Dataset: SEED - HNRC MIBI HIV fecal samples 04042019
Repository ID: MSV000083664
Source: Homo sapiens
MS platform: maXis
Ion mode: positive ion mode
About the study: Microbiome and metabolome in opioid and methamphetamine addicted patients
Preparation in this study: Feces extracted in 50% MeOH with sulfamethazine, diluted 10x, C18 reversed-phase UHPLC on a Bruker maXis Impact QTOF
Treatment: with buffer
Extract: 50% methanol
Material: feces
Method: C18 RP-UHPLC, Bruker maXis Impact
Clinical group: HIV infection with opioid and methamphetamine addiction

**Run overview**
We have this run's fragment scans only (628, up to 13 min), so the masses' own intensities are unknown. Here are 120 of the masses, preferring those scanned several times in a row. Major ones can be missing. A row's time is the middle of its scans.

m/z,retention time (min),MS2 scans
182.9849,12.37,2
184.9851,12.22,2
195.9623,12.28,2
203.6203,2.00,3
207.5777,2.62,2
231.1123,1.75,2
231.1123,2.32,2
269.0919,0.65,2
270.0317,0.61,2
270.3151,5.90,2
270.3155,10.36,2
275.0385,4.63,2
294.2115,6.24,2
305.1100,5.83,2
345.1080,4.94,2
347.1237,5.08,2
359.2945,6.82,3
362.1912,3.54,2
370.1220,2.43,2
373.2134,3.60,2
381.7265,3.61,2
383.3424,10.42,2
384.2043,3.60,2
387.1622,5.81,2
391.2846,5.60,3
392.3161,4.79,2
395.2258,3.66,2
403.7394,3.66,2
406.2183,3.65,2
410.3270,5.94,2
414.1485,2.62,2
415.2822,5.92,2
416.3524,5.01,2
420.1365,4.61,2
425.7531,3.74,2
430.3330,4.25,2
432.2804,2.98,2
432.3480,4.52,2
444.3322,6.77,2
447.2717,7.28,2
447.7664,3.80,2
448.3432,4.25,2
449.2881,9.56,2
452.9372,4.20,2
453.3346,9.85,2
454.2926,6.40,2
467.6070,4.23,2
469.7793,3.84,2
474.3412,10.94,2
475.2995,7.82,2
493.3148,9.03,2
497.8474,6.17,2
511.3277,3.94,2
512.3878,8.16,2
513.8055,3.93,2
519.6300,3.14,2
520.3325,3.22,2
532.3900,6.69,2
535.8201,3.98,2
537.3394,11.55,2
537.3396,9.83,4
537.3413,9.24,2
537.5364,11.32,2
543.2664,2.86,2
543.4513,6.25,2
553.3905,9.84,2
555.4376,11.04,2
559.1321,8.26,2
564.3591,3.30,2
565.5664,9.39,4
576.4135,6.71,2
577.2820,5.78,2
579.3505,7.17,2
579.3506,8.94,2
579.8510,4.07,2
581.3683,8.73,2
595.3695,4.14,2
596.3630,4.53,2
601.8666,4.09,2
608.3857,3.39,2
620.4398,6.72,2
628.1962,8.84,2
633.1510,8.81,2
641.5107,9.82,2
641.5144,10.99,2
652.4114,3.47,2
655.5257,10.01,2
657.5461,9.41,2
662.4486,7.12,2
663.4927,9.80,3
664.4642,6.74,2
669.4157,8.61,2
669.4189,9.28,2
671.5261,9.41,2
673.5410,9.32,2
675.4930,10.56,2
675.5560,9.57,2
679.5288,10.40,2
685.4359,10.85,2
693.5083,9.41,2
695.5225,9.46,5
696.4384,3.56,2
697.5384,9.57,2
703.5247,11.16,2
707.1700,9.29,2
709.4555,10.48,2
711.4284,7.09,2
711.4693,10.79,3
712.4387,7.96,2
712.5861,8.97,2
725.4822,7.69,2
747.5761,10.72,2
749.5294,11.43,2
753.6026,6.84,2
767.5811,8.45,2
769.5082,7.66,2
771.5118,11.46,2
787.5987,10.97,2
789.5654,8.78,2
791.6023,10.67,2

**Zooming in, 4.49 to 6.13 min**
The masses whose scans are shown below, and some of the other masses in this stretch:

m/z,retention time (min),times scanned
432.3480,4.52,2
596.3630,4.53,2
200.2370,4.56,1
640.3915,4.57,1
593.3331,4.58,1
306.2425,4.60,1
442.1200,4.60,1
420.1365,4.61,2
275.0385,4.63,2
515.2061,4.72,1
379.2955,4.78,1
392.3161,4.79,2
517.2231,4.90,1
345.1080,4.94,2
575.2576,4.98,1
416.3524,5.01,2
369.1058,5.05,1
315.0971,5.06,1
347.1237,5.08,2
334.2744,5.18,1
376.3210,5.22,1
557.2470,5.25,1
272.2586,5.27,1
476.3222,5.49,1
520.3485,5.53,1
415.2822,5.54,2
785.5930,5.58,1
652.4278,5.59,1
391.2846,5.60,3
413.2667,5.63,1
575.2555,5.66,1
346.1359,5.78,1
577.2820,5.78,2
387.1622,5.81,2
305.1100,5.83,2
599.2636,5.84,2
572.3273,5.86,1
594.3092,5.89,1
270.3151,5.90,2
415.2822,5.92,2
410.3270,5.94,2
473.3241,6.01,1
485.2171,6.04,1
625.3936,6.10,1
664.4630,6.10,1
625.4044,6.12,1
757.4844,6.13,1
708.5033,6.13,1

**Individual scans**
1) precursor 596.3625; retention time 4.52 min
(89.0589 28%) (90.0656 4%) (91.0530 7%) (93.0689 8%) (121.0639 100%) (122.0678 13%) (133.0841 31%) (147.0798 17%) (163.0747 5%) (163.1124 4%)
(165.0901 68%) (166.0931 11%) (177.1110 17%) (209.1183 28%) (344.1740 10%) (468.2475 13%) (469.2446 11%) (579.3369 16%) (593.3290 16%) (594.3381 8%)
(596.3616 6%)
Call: Ion formula C28H54NO12+; adduct and structure open. Estimated probability 0.99. Likely class: Phenol ethers.
Peaks:
  m/z 89.0589 C4H9O2+
  m/z 91.0530 C7H7+
  m/z 93.0689 C7H9+
  m/z 121.0639 C8H9O+
  m/z 147.0798 C10H11O+
  m/z 163.0747 C10H11O2+
  m/z 165.0901 C10H13O2+
  m/z 177.1110 C8H17O4+
  m/z 209.1183 C15H15N+•
  m/z 579.3369 C28H51O12+ (NH3 lost)
  m/z 596.3616 C28H54NO12+ precursor

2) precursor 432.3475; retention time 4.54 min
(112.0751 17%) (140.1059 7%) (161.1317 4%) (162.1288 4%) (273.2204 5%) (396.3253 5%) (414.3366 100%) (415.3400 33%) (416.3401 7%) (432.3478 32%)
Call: [M+H]+ of C27H45NO3; a weak lead is CC1CNC2C(C)C3C(CC4C5CCC6CC(O)CCC6(C)C5CCC43C)OC2(O)C1 or something close to it. Estimated probability 0.51. Likely class: Steroids and steroid derivatives.
Candidates for C27H45NO3 [M+H]+, with the chance of each:
  CC1CNC2C(C)C3C(CC4C5CCC6CC(O)CCC6(C)C5CCC43C)OC2(O)C1: 0.35
  CC1CNC2(CC1O)OC1CC3C4CCC5CC(O)CCC5(C)C4CCC3(C)C1C2C: 0.06
  Peimine, CC1CCC2N(C1)CC1C3CC4C(CC(O)C5CC(O)CCC54C)C3CCC1C2(C)O: 0.03
  something else: 0.56
Peaks:
  m/z 112.0751 C6H10NO+
  m/z 140.1059 C8H14NO+
  m/z 161.1317 C12H17+
  m/z 273.2204 C19H29O+
  m/z 396.3253 C27H42NO+ (2 H2O lost)
  m/z 414.3366 C27H44NO2+ (H2O lost)
  m/z 432.3478 C27H46NO3+ precursor

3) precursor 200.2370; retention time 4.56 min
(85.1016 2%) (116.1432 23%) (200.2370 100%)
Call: Ion formula C13H30N+; adduct and structure open. Estimated probability 1.00. Likely class: Organonitrogen compounds.
Peaks:
  m/z 85.1016 C6H13+
  m/z 116.1432 C7H18N+ (C6H12 lost)
  m/z 200.2370 C13H30N+ precursor

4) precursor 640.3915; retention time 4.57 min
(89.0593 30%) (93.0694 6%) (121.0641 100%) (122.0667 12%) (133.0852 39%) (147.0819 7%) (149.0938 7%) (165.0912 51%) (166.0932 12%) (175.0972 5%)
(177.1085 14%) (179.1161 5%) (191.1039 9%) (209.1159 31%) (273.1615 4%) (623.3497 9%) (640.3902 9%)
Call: Likely OCCOCCOCCOCCOCCOCCOCCOCCOCCOCCOCCOCCOc1ccccc1 (C30H54O13, [M+NH4]+). Estimated probability 0.73. Likely class: Phenol ethers.
Candidates for C30H54O13 [M+NH4]+, with the chance of each:
  OCCOCCOCCOCCOCCOCCOCCOCCOCCOCCOCCOCCOc1ccccc1: 0.73
  something else: 0.27
Peaks:
  m/z 89.0593 C4H9O2+ (*CCOCCO)
  m/z 93.0694 C7H9+
  m/z 121.0641 C8H9O+ (*CCOc1ccccc1)
  m/z 133.0852 C6H13O3+ (*CCOCCOCCO)
  m/z 165.0912 C10H13O2+ (*CCOCCOc1ccccc1)
  m/z 209.1159 C12H17O3+ (*CCOCCOCCOc1ccccc1)
  m/z 640.3902 C30H58NO13+ precursor

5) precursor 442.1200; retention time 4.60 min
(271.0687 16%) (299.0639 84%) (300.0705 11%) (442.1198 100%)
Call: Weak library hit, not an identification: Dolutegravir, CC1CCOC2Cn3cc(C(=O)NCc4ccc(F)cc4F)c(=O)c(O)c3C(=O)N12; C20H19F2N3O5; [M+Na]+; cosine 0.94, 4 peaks.

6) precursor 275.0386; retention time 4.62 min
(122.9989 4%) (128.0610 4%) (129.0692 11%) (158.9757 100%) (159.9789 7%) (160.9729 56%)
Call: Ion formula probably C16H13Cl2+. Estimated probability 0.65.
Peaks:
  m/z 122.9989 C7H4Cl+
  m/z 129.0692 C10H9+
  m/z 158.9757 C7H5Cl2+

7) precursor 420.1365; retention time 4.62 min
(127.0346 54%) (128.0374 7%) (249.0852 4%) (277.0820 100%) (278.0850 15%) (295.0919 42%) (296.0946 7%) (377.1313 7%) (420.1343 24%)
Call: [M+H]+ of C20H19F2N3O5. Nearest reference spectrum Dolutegravir, CC1CCOC2Cn3cc(C(=O)NCc4ccc(F)cc4F)c(=O)c(O)c3C(=O)N12; the fit is partial, so an isomer is as likely. Compound class: Organoheterocyclic compounds > Pyridines and derivatives.
Peaks:
  m/z 249.0852 C12H13N2O4+
  m/z 295.0919 C19H13F2O+
  m/z 420.1343 C20H20F2N3O5+ precursor

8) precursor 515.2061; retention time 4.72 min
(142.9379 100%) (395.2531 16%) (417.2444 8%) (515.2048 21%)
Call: Ion formula probably C29H33ClN2NaO3+. Another ion of the same compound would help confirm this. Some main peaks are unassigned, so the spectrum may be mixed.

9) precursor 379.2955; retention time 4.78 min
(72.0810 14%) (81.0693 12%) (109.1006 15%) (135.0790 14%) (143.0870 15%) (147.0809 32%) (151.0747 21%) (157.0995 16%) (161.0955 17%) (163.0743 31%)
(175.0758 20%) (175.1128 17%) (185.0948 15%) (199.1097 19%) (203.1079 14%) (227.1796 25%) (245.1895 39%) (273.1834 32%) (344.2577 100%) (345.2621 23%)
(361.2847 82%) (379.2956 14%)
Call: Ion formula probably C22H39N2O3+. Estimated probability 0.54.
Peaks:
  m/z 72.0810 C4H10N+
  m/z 81.0693 C6H9+
  m/z 109.1006 C8H13+
  m/z 147.0809 C10H11O+
  m/z 151.0747 C9H11O2+
  m/z 161.0955 C11H13O+
  m/z 163.0743 C10H11O2+
  m/z 185.0948 C13H13O+
  m/z 245.1895 C17H25O+
  m/z 344.2577 C22H34NO2+ (H2O + NH3 lost)
  m/z 361.2847 C22H37N2O2+ (H2O lost)
  m/z 379.2956 C22H39N2O3+ precursor

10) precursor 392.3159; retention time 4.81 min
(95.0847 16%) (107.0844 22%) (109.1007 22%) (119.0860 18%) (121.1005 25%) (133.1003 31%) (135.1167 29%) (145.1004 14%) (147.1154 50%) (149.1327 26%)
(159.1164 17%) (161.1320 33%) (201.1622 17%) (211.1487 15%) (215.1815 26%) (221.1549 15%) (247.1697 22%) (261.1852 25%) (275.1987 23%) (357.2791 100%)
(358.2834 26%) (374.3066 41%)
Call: Ion formula C24H42NO3+; adduct and structure open. Estimated probability 1.00. Likely class: Steroids and steroid derivatives.
Peaks:
  m/z 95.0847 C7H11+
  m/z 107.0844 C8H11+
  m/z 109.1007 C8H13+
  m/z 119.0860 C9H11+
  m/z 121.1005 C9H13+
  m/z 133.1003 C10H13+
  m/z 135.1167 C10H15+
  m/z 145.1004 C11H13+
  m/z 147.1154 C11H15+
  m/z 149.1327 C11H17+
  m/z 159.1164 C12H15+
  m/z 161.1320 C12H17+
  m/z 201.1622 C15H21+
  m/z 261.1852 C17H25O2+
  m/z 275.1987 C18H27O2+
  m/z 357.2791 C24H37O2+ (H2O + NH3 lost)

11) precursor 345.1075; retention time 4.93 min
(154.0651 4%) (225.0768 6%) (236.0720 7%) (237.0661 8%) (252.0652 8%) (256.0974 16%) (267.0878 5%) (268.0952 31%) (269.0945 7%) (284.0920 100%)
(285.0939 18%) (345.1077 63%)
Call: Likely Dehydronifedipine, COC(=O)c1c(C)nc(C)c(C(=O)OC)c1-c1ccccc1[N+](=O)[O-] (C17H16N2O6, [M+H]+). Estimated probability 0.73. Likely class: Benzene and substituted derivatives.
Candidates for C17H16N2O6 [M+H]+, with the chance of each:
  Dehydronifedipine, COC(=O)c1c(C)nc(C)c(C(=O)OC)c1-c1ccccc1[N+](=O)[O-]: 0.73
  COC(=O)c1c(C)nc(C)c(C(=O)OC)c1-c1cccc([N+](=O)[O-])c1: 0.04
  something else: 0.23
Peaks:
  m/z 154.0651 C11H8N+
  m/z 237.0661 C14H9N2O2+
  m/z 252.0652 C15H10NO3+ (C2H7NO3 lost)
  m/z 268.0952 C16H14NO3+ (CH3NO3 lost)
  m/z 284.0920 C16H14NO4+ (CH3NO2 lost)
  m/z 345.1077 C17H17N2O6+ precursor

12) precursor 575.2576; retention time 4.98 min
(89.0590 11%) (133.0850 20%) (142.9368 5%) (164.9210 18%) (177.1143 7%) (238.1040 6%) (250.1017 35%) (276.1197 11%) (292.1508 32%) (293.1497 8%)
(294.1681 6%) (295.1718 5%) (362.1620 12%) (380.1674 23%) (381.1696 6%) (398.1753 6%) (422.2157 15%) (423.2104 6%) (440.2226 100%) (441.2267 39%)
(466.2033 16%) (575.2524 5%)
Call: [M+H]+ of C33H35FN2O6; best candidate, uncertain: para-Hydroxyatorvastatin, CC(C)c1c(C(=O)Nc2ccc(O)cc2)c(-c2ccccc2)c(-c2ccc(F)cc2)n1CCC(O)CC(O)CC(=O)O. Estimated probability 0.53. Likely class: Pyrroles.
Candidates for C33H35FN2O6 [M+H]+, with the chance of each:
  para-Hydroxyatorvastatin, CC(C)c1c(C(=O)Nc2ccc(O)cc2)c(-c2ccccc2)c(-c2ccc(F)cc2)n1CCC(O)CC(O)CC(=O)O: 0.53
  ortho-Hydroxyatorvastatin, CC(C)c1c(C(=O)Nc2ccccc2O)c(-c2ccccc2)c(-c2ccc(F)cc2)n1CCC(O)CC(O)CC(=O)O: 0.12
  something else: 0.35
Peaks:
  m/z 250.1017 C17H13FN+
  m/z 294.1681 C16H24NO4+
  m/z 380.1674 C26H21FN2+•
  m/z 422.2157 C29H27FN2+•
  m/z 423.2104 C30H28FO+
  m/z 466.2033 C30H27FN2O2+•
  m/z 575.2524 C33H36FN2O6+ precursor

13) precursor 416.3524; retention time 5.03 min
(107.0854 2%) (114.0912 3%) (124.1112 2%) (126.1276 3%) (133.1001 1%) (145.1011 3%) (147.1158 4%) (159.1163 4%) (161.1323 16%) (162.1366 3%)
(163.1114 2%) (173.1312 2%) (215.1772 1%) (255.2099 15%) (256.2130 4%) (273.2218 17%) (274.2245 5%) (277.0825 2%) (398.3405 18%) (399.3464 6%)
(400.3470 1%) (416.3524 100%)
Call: Likely Tomatidine, CC1CCC2(NC1)OC1CC3C4CCC5CC(O)CCC5(C)C4CCC3(C)C1C2C (C27H45NO2, [M+H]+). Estimated probability 0.90. Likely class: Steroids and steroid derivatives.
Candidates for C27H45NO2 [M+H]+, with the chance of each:
  Tomatidine, CC1CCC2(NC1)OC1CC3C4CCC5CC(O)CCC5(C)C4CCC3(C)C1C2C: 0.90
  something else: 0.10
Peaks:
  m/z 107.0854 C8H11+
  m/z 114.0912 C6H12NO+
  m/z 124.1112 C8H14N+
  m/z 126.1276 C8H16N+
  m/z 133.1001 C10H13+
  m/z 145.1011 C11H13+
  m/z 147.1158 C11H15+
  m/z 159.1163 C12H15+
  m/z 161.1323 C12H17+
  m/z 163.1114 C11H15O+
  m/z 173.1312 C13H17+
  m/z 255.2099 C19H27+
  m/z 398.3405 C27H44NO+ (H2O lost)
  m/z 416.3524 C27H46NO2+ precursor

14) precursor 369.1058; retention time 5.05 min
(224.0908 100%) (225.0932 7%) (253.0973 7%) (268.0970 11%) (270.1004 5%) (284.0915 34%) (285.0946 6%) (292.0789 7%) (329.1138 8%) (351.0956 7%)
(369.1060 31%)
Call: [M+Na]+ of Nifedipine (C17H18N2O6); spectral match. COC(=O)C1=C(C)NC(C)=C(C(=O)OC)C1c1ccccc1[N+](=O)[O-]. Class: Organoheterocyclic compounds / Pyridines and derivatives.
Peaks:
  m/z 224.0908 C11H14NO4+ (*C1C(C(=O)OC)=C(C)NC(C)=C1C(=O)OC)
  m/z 253.0973 C15H13N2O2+
  m/z 268.0970 C16H14NO3+
  m/z 284.0915 C16H14NO4+ (CH4NNaO2 lost)
  m/z 292.0789 C12H15NNaO6+ (C5H3N lost)
  m/z 369.1060 C17H18N2NaO6+ precursor

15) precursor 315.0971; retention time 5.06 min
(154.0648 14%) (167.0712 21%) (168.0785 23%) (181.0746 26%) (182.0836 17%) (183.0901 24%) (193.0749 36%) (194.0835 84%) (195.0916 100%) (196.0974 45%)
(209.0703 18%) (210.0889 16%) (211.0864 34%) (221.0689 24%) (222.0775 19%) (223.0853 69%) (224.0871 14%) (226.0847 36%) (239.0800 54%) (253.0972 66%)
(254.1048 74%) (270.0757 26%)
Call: Neutral losses: CH3NO to 270.0757. Candidate ion formulas, none certain: C16H15N2O5+ 0.51. The first would be C16H14N2O5 as [M+H]+. Assuming C16H15N2O5+: assigned ions: 270.0757 C15H12NO4+, 253.0972 C15H13N2O2+, 239.0800 C14H11N2O2+, 226.0847 C14H12NO2+, 223.0853 C14H11N2O+, 211.0864 C13H11N2O+, 209.0703 C13H9N2O+, 195.0916 C13H11N2+, 193.0749 C13H9N2+, 181.0746 C12H9N2+, 154.0648 C11H8N+.

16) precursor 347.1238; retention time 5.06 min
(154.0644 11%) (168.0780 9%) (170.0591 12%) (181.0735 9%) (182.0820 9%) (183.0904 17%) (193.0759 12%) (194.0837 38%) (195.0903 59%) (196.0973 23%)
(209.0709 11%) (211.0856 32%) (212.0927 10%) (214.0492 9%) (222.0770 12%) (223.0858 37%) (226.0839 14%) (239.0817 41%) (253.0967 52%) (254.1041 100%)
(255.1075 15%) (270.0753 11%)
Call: Appears at about the same time as scan 14, and together they fit one molecule, C17H18N2O6, as [M+Na]+ there and [M+H]+ here. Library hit: Nifedipine; C17H18N2O6; [M+H]+; COC(=O)C1=C(C)NC(C)=C(C(=O)OC)C1c1ccccc1[N+](=O)[O-]. Alternative with the same formula: COC(=O)C1=C(C)N=C(C)C(C(=O)OC)C1c1ccccc1[N+](=O)[O-]. Class: Organoheterocyclic compounds / Pyridines and derivatives.
Peaks:
  m/z 154.0644 C11H8N+
  m/z 170.0591 C11H8NO+
  m/z 183.0904 C12H11N2+
  m/z 193.0759 C13H9N2+
  m/z 194.0837 C13H10N2+•
  m/z 195.0903 C13H11N2+
  m/z 209.0709 C13H9N2O+
  m/z 211.0856 C13H11N2O+
  m/z 214.0492 C12H8NO3+
  m/z 223.0858 C14H11N2O+
  m/z 239.0817 C14H11N2O2+
  m/z 253.0967 C15H13N2O2+ (C2H6O4 lost)
  m/z 254.1041 C15H14N2O2+•
  m/z 270.0753 C15H12NO4+ (C2H7NO2 lost)

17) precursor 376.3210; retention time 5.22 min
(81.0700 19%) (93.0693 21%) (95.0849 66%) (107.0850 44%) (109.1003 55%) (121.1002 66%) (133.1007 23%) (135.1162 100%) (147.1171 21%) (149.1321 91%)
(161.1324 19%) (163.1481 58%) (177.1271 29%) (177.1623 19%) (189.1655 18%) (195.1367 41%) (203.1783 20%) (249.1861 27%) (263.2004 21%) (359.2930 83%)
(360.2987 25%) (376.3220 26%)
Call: Ion formula C24H42NO2+; adduct and structure open. Estimated probability 1.00. Likely class: Steroids and steroid derivatives.
Peaks:
  m/z 81.0700 C6H9+
  m/z 93.0693 C7H9+
  m/z 95.0849 C7H11+
  m/z 107.0850 C8H11+
  m/z 109.1003 C8H13+
  m/z 121.1002 C9H13+
  m/z 133.1007 C10H13+
  m/z 135.1162 C10H15+
  m/z 147.1171 C11H15+
  m/z 149.1321 C11H17+
  m/z 161.1324 C12H17+
  m/z 163.1481 C12H19+
  m/z 177.1271 C12H17O+
  m/z 177.1623 C13H21+
  m/z 195.1367 C12H19O2+
  m/z 203.1783 C15H23+
  m/z 263.2004 C17H27O2+
  m/z 359.2930 C24H39O2+ (NH3 lost)
  m/z 376.3220 C24H42NO2+ precursor

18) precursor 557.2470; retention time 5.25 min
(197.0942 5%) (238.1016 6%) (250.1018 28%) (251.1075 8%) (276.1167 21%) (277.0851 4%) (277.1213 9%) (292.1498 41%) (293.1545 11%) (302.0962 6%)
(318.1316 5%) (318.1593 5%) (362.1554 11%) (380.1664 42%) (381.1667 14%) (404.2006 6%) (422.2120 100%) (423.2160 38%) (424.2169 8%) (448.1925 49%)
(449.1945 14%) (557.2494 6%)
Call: [M+H]+ of C33H33FN2O5; a weak lead is O-Hydroxyatorvastatin lactone, CC(C)c1c(C(=O)Nc2ccccc2O)c(-c2ccccc2)c(-c2ccc(F)cc2)n1CCC1CC(O)CC(=O)O1 or something close to it. Estimated probability 0.50. Likely class: Pyrroles.
Candidates for C33H33FN2O5 [M+H]+, with the chance of each:
  O-Hydroxyatorvastatin lactone, CC(C)c1c(C(=O)Nc2ccccc2O)c(-c2ccccc2)c(-c2ccc(F)cc2)n1CCC1CC(O)CC(=O)O1: 0.17
  P-Hydroxyatorvastatin lactone, CC(C)c1c(C(=O)Nc2ccc(O)cc2)c(-c2ccccc2)c(-c2ccc(F)cc2)n1CCC1CC(O)CC(=O)O1: 0.09
  something else: 0.74
Peaks:
  m/z 238.1016 C16H13FN+
  m/z 250.1018 C17H13FN+
  m/z 276.1167 C19H15FN+
  m/z 292.1498 C20H19FN+
  m/z 318.1316 C17H20NO5+
  m/z 362.1554 C23H21FNO2+
  m/z 380.1664 C26H21FN2+•
  m/z 448.1925 C30H25FN2O+•
  m/z 557.2494 C33H34FN2O5+ precursor

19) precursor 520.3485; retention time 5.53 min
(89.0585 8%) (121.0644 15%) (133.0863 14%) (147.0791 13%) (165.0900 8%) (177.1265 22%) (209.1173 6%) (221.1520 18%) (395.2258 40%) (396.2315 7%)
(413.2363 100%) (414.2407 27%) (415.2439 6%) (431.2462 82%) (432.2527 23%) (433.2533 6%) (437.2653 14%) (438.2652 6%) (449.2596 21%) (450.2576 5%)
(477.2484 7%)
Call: Ion formula probably C26H50NO9+. Some main peaks are unassigned, so the spectrum may be mixed.

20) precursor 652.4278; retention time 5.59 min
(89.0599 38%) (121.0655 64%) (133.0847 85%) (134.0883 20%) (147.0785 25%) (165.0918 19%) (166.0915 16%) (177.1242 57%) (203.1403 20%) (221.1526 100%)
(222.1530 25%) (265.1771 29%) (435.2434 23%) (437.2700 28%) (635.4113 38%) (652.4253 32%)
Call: Ion formula probably C32H62NO12+. A better scan would help confirm this.

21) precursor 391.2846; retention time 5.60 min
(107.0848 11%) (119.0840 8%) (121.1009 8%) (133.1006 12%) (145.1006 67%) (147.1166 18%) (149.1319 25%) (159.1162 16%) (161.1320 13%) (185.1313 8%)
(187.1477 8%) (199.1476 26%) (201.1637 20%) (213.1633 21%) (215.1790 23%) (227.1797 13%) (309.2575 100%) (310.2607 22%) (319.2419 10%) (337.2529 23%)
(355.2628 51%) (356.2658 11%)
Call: C24H38O4, seen as [M+H]+. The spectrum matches 12-Ketolithocholic acid, CC(CCC(=O)O)C1CCC2C3CCC4CC(O)CCC4(C)C3CC(=O)C12C (MSI level 2). Class: Lipids and lipid-like molecules / Steroids and steroid derivatives.
Peaks:
  m/z 107.0848 C8H11+
  m/z 121.1009 C9H13+
  m/z 133.1006 C10H13+
  m/z 145.1006 C11H13+
  m/z 147.1166 C11H15+
  m/z 149.1319 C11H17+
  m/z 159.1162 C12H15+
  m/z 161.1320 C12H17+
  m/z 185.1313 C14H17+
  m/z 187.1477 C14H19+
  m/z 199.1476 C15H19+
  m/z 201.1637 C15H21+
  m/z 213.1633 C16H21+
  m/z 215.1790 C16H23+
  m/z 227.1797 C17H23+
  m/z 309.2575 C23H33+
  m/z 319.2419 C24H31+
  m/z 337.2529 C24H33O+ (3 H2O lost)
  m/z 355.2628 C24H35O2+ (2 H2O lost)

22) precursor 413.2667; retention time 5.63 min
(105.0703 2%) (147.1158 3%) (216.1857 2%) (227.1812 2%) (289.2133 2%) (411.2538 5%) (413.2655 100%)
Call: Elutes with scan 21, and the two masses fit one molecule, C24H38O4, as [M+H]+ there and [M+Na]+ here. The ion is then C24H38NaO4+.
Candidates for C24H38O4 [M+Na]+, with the chance of each:
  Apocholic acid, CC(CCC(=O)O)C1CCC2=C3CCC4CC(O)CCC4(C)C3CC(O)C21C: 0.40
  something else: 0.60
Peaks:
  m/z 105.0703 C8H9+
  m/z 147.1158 C11H15+
  m/z 216.1857 C16H24+•
  m/z 289.2133 C17H30NaO2+
  m/z 413.2655 C24H38NaO4+ precursor

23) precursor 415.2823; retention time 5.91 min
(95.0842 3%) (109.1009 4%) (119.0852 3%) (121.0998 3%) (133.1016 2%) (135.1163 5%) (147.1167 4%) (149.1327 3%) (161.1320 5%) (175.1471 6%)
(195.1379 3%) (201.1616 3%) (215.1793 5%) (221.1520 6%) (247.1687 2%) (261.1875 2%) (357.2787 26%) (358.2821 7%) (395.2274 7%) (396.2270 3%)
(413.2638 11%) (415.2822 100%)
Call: Tentative: Deoxycholic acid (C24H40O4, [M+Na]+), CC(CCC(=O)O)C1CCC2C3CCC4CC(O)CCC4(C)C3CC(O)C12C, or a close isomer. Alternative with the same formula: ChenoDeoxyCholic acid (CC(CCC(=O)O)C1CCC2C3C(O)CC4CC(O)CCC4(C)C3CCC12C). (Lipids and lipid-like molecules > Steroids and steroid derivatives).
Peaks:
  m/z 109.1009 C8H13+
  m/z 119.0852 C9H11+
  m/z 133.1016 C10H13+
  m/z 135.1163 C10H15+
  m/z 147.1167 C11H15+
  m/z 149.1327 C11H17+
  m/z 161.1320 C12H17+
  m/z 175.1471 C13H19+
  m/z 195.1379 C12H19O2+
  m/z 215.1793 C16H23+
  m/z 221.1520 C14H21O2+
  m/z 247.1687 C16H23O2+
  m/z 357.2787 C24H37O2+
  m/z 415.2822 C24H40NaO4+ precursor

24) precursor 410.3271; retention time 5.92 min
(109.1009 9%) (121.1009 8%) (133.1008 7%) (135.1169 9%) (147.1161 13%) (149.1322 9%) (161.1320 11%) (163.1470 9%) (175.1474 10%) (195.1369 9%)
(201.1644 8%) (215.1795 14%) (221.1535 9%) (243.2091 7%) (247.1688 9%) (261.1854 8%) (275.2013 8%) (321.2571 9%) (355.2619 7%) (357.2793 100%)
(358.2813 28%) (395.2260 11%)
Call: Elutes with scan 23, and the two masses fit one molecule, C24H40O4, as [M+Na]+ there and [M+NH4]+ here. The ion is then C24H44NO4+.

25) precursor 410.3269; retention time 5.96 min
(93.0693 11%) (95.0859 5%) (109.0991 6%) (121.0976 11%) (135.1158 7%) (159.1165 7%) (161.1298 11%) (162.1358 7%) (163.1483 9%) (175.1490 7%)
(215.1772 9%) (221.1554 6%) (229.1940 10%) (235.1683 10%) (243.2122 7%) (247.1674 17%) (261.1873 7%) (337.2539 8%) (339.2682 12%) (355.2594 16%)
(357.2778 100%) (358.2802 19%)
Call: Appears at about the same time as scan 23, and the two masses fit one molecule, C24H40O4, as [M+Na]+ there and [M+NH4]+ here. The ion is then C24H44NO4+.
Candidates for C24H40O4 [M+NH4]+, with the chance of each:
  Deoxycholic acid, CC(CCC(=O)O)C1CCC2C3CCC4CC(O)CCC4(C)C3CC(O)C12C: 0.11
  Hyodeoxycholic acid, CC(CCC(=O)O)C1CCC2C3CC(O)C4CC(O)CCC4(C)C3CCC12C: 0.06
  3beta,4beta-Dihydroxy-5beta-cholan-24-oic acid, CC(CCC(=O)O)C1CCC2C3CCC4C(O)C(O)CCC4(C)C3CCC12C: 0.06
  ChenoDeoxyCholic acid, CC(CCC(=O)O)C1CCC2C3C(O)CC4CC(O)CCC4(C)C3CCC12C: 0.03
  Isodeoxycholic acid, CC(CCC(=O)O)C1CCC2C3C(O)CC4CCCCC4(C)C3CC(O)C12C: 0.03
  something else: 0.71
Peaks:
  m/z 93.0693 C7H9+
  m/z 95.0859 C7H11+
  m/z 135.1158 C10H15+
  m/z 159.1165 C12H15+
  m/z 163.1483 C12H19+
  m/z 235.1683 C15H23O2+
  m/z 339.2682 C24H35O+
  m/z 357.2778 C24H37O2+ (2 H2O + NH3 lost)

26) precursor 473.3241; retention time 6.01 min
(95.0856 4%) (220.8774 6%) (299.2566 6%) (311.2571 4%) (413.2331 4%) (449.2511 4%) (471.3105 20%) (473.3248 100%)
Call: Ion formula probably C27H46NaO5+. A better scan would help confirm this.

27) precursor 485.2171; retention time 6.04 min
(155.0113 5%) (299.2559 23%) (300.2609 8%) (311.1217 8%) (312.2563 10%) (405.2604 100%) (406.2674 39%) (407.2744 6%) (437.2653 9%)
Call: Ion formula probably C22H38NaO8S+. Estimated probability 0.73.
Peaks:
  m/z 299.2559 C18H35O3+
  m/z 405.2604 C22H38NaO5+ (SO3 lost)

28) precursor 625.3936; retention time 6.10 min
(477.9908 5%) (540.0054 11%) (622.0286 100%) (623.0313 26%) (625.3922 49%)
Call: Ion formula probably C34H57O10+. The call may need more than this one scan. Some main peaks are unassigned, so the spectrum may be mixed.

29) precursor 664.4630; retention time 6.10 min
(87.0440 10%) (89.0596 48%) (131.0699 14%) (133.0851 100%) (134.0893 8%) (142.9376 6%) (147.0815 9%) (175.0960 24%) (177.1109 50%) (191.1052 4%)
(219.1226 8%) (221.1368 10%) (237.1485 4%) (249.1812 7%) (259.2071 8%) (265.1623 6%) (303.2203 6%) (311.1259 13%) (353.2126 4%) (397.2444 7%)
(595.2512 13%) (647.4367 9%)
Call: Ion formula probably C34H66NO11+. Estimated probability 0.69.
Candidates for C34H62O11 [M+NH4]+, with the chance of each:
  Oxtoxynol-10, CC(C)(C)CC(C)(C)c1ccc(OCCOCCOCCOCCOCCOCCOCCOCCOCCOCCO)cc1: 0.35
  CCCCCCCCc1ccc(OCCOCCOCCOCCOCCOCCOCCOCCOCCOCCO)cc1: 0.08
  CCCCCCCCc1ccccc1OCCOCCOCCOCCOCCOCCOCCOCCOCCOCCO: 0.06
  CC(C)(C)c1ccc(OCCOCCOCCOCCOCCOCCOCCOCCOCCOCCO)c(C(C)(C)C)c1: 0.06
  CCCCCC(C)(C)c1ccc(OCCOCCOCCOCCOCCOCCOCCOCCOCCOCCO)cc1: 0.05
  something else: 0.40
Peaks:
  m/z 87.0440 C4H7O2+
  m/z 89.0596 C4H9O2+
  m/z 131.0699 C6H11O3+
  m/z 133.0851 C6H13O3+
  m/z 175.0960 C8H15O4+
  m/z 177.1109 C8H17O4+
  m/z 191.1052 C12H15O2+
  m/z 219.1226 C10H19O5+
  m/z 221.1368 C10H21O5+
  m/z 237.1485 C14H21O3+
  m/z 311.1259 C19H19O4+
  m/z 647.4367 C34H63O11+ (NH3 lost)

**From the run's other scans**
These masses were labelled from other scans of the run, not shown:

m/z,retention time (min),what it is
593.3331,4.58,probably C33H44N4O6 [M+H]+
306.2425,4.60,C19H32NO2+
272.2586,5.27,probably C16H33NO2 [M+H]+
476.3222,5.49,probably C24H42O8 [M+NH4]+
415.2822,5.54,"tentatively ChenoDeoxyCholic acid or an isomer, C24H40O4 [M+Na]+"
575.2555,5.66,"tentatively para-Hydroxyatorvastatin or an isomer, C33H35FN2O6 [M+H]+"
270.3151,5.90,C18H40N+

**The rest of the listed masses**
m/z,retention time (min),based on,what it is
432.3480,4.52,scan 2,"tentatively CC1CNC2C(C)C3C(CC4C5CCC6CC(O)CCC6(C)C5CCC43C)OC2(O)C1 or an isomer, C27H45NO3 [M+H]+"
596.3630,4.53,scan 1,C28H54NO12+
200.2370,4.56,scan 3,C13H30N+
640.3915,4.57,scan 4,"likely OCCOCCOCCOCCOCCOCCOCCOCCOCCOCCOCCOCCOc1ccccc1, C30H54O13 [M+NH4]+, usually a lab contaminant"
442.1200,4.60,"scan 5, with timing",probably [M+Na]+ of the molecule that gives 420.1365 (tentatively Dolutegravir or an isomer)
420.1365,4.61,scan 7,"tentatively Dolutegravir or an isomer, C20H19F2N3O5 [M+H]+"
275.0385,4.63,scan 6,tentatively C16H13Cl2+
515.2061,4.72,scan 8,tentatively C29H33ClN2NaO3+ (the spectrum may be mixed)
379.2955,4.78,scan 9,tentatively C22H39N2O3+
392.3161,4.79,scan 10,C24H42NO3+
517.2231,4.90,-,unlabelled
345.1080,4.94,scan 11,"likely Dehydronifedipine, C17H16N2O6 [M+H]+"
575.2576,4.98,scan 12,"tentatively para-Hydroxyatorvastatin, C33H35FN2O6 [M+H]+"
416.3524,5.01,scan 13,"likely Tomatidine, C27H45NO2 [M+H]+"
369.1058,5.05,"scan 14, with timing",probably [M+Na]+ of the molecule that gives 347.1237 (putatively Nifedipine or an isomer)
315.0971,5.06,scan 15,unlabelled
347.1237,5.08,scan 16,"putatively Nifedipine or an isomer, C17H18N2O6 [M+H]+"
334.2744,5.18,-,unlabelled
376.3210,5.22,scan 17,C24H42NO2+
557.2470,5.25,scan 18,"tentatively O-Hydroxyatorvastatin lactone or an isomer, C33H33FN2O5 [M+H]+"
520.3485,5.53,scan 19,tentatively C26H50NO9+ (the spectrum may be mixed)
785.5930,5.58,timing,probably [2M+H]+ of the molecule that gives 415.2822 (tentatively ChenoDeoxyCholic acid or an isomer)
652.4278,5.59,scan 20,tentatively C32H62NO12+
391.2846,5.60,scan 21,"putatively 12-Ketolithocholic acid, C24H38O4 [M+H]+"
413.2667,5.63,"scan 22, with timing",probably [M+Na]+ of the molecule that gives 391.2846 (putatively 12-Ketolithocholic acid)
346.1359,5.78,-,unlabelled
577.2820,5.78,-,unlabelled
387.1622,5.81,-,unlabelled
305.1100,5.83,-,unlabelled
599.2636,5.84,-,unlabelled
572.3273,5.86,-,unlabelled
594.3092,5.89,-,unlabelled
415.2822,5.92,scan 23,"tentatively Deoxycholic acid or an isomer, C24H40O4 [M+Na]+"
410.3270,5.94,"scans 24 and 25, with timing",probably [M+NH4]+ of the molecule that gives 415.2822 (tentatively Deoxycholic acid or an isomer)
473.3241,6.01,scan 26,tentatively C27H46NaO5+
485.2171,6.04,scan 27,tentatively C22H38NaO8S+
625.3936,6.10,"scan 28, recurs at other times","tentatively C34H57O10+ (the spectrum may be mixed) (perhaps background, or a peak's tail)"
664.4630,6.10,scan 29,tentatively C34H66NO11+
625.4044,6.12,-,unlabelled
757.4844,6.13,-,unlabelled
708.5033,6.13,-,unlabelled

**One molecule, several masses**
- At 4.61 min, 2 masses probably come from one molecule, tentatively Dolutegravir or an isomer (C20H19F2N3O5): 420.1365 [M+H]+ and 442.1200 [M+Na]+.
- At 5.08 min, 2 masses probably come from one molecule, putatively Nifedipine or an isomer (C17H18N2O6): 347.1237 [M+H]+ and 369.1058 [M+Na]+.
- At 5.54 min, 2 masses probably come from one molecule, tentatively ChenoDeoxyCholic acid or an isomer (C24H40O4): 415.2822 [M+Na]+ and 785.5930 [2M+H]+.
- At 5.60 min, 2 masses probably come from one molecule, putatively 12-Ketolithocholic acid (C24H38O4): 391.2846 [M+H]+ and 413.2667 [M+Na]+.
- At 5.92 min, 2 masses probably come from one molecule, tentatively Deoxycholic acid or an isomer (C24H40O4): 415.2822 [M+Na]+ and 410.3270 [M+NH4]+.